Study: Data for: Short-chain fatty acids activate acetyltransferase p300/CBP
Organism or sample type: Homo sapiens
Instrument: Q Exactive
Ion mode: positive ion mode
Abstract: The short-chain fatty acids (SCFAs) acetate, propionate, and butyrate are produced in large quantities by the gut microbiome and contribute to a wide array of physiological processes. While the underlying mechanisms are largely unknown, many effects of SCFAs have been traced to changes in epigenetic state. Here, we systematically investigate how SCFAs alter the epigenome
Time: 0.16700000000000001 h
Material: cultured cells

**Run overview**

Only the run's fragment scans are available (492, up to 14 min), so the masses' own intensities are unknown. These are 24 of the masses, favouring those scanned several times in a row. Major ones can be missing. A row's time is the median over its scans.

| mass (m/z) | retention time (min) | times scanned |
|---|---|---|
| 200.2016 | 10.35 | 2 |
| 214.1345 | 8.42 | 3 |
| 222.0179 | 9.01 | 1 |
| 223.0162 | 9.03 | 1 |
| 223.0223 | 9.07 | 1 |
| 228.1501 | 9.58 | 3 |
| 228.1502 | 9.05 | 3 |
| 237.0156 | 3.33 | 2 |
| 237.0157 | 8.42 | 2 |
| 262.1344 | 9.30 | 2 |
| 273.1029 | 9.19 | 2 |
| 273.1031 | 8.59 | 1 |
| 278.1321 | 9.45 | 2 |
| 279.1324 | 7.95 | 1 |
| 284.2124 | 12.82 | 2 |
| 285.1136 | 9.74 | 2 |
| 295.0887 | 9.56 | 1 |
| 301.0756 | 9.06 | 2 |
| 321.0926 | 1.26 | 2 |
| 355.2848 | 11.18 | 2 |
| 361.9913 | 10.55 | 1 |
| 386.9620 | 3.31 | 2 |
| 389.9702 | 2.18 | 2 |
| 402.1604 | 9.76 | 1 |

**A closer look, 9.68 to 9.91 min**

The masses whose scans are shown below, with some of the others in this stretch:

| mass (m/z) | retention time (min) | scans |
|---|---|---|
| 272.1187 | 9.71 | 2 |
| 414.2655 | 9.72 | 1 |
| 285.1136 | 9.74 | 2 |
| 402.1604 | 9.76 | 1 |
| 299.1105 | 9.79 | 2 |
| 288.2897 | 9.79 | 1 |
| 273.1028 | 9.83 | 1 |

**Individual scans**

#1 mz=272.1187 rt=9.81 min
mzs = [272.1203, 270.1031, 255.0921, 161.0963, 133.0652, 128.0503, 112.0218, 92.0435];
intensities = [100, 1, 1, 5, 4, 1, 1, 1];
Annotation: Ion formula C18H14N3+; adduct and structure open. A better scan would help confirm this.

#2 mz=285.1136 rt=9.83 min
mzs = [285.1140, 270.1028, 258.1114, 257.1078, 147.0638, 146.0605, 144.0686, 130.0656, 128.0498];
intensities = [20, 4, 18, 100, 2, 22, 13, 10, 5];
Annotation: Tentative composition C18H13N4+.

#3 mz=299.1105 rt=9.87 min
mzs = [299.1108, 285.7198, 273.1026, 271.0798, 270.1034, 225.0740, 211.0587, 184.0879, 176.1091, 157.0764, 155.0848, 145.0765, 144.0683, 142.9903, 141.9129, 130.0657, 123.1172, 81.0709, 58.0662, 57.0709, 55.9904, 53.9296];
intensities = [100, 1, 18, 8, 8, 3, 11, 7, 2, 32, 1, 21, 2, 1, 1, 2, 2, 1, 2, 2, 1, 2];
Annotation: Tentative composition C12H20NaO7+.

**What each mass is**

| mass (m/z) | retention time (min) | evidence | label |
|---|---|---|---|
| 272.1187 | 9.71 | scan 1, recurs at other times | probably C18H14N3+ (perhaps background, or a peak's tail) |
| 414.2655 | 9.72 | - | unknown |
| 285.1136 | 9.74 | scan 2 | tentatively C18H13N4+ |
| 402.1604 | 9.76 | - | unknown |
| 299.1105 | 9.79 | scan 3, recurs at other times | tentatively C12H20NaO7+ (perhaps background, or a peak's tail) |
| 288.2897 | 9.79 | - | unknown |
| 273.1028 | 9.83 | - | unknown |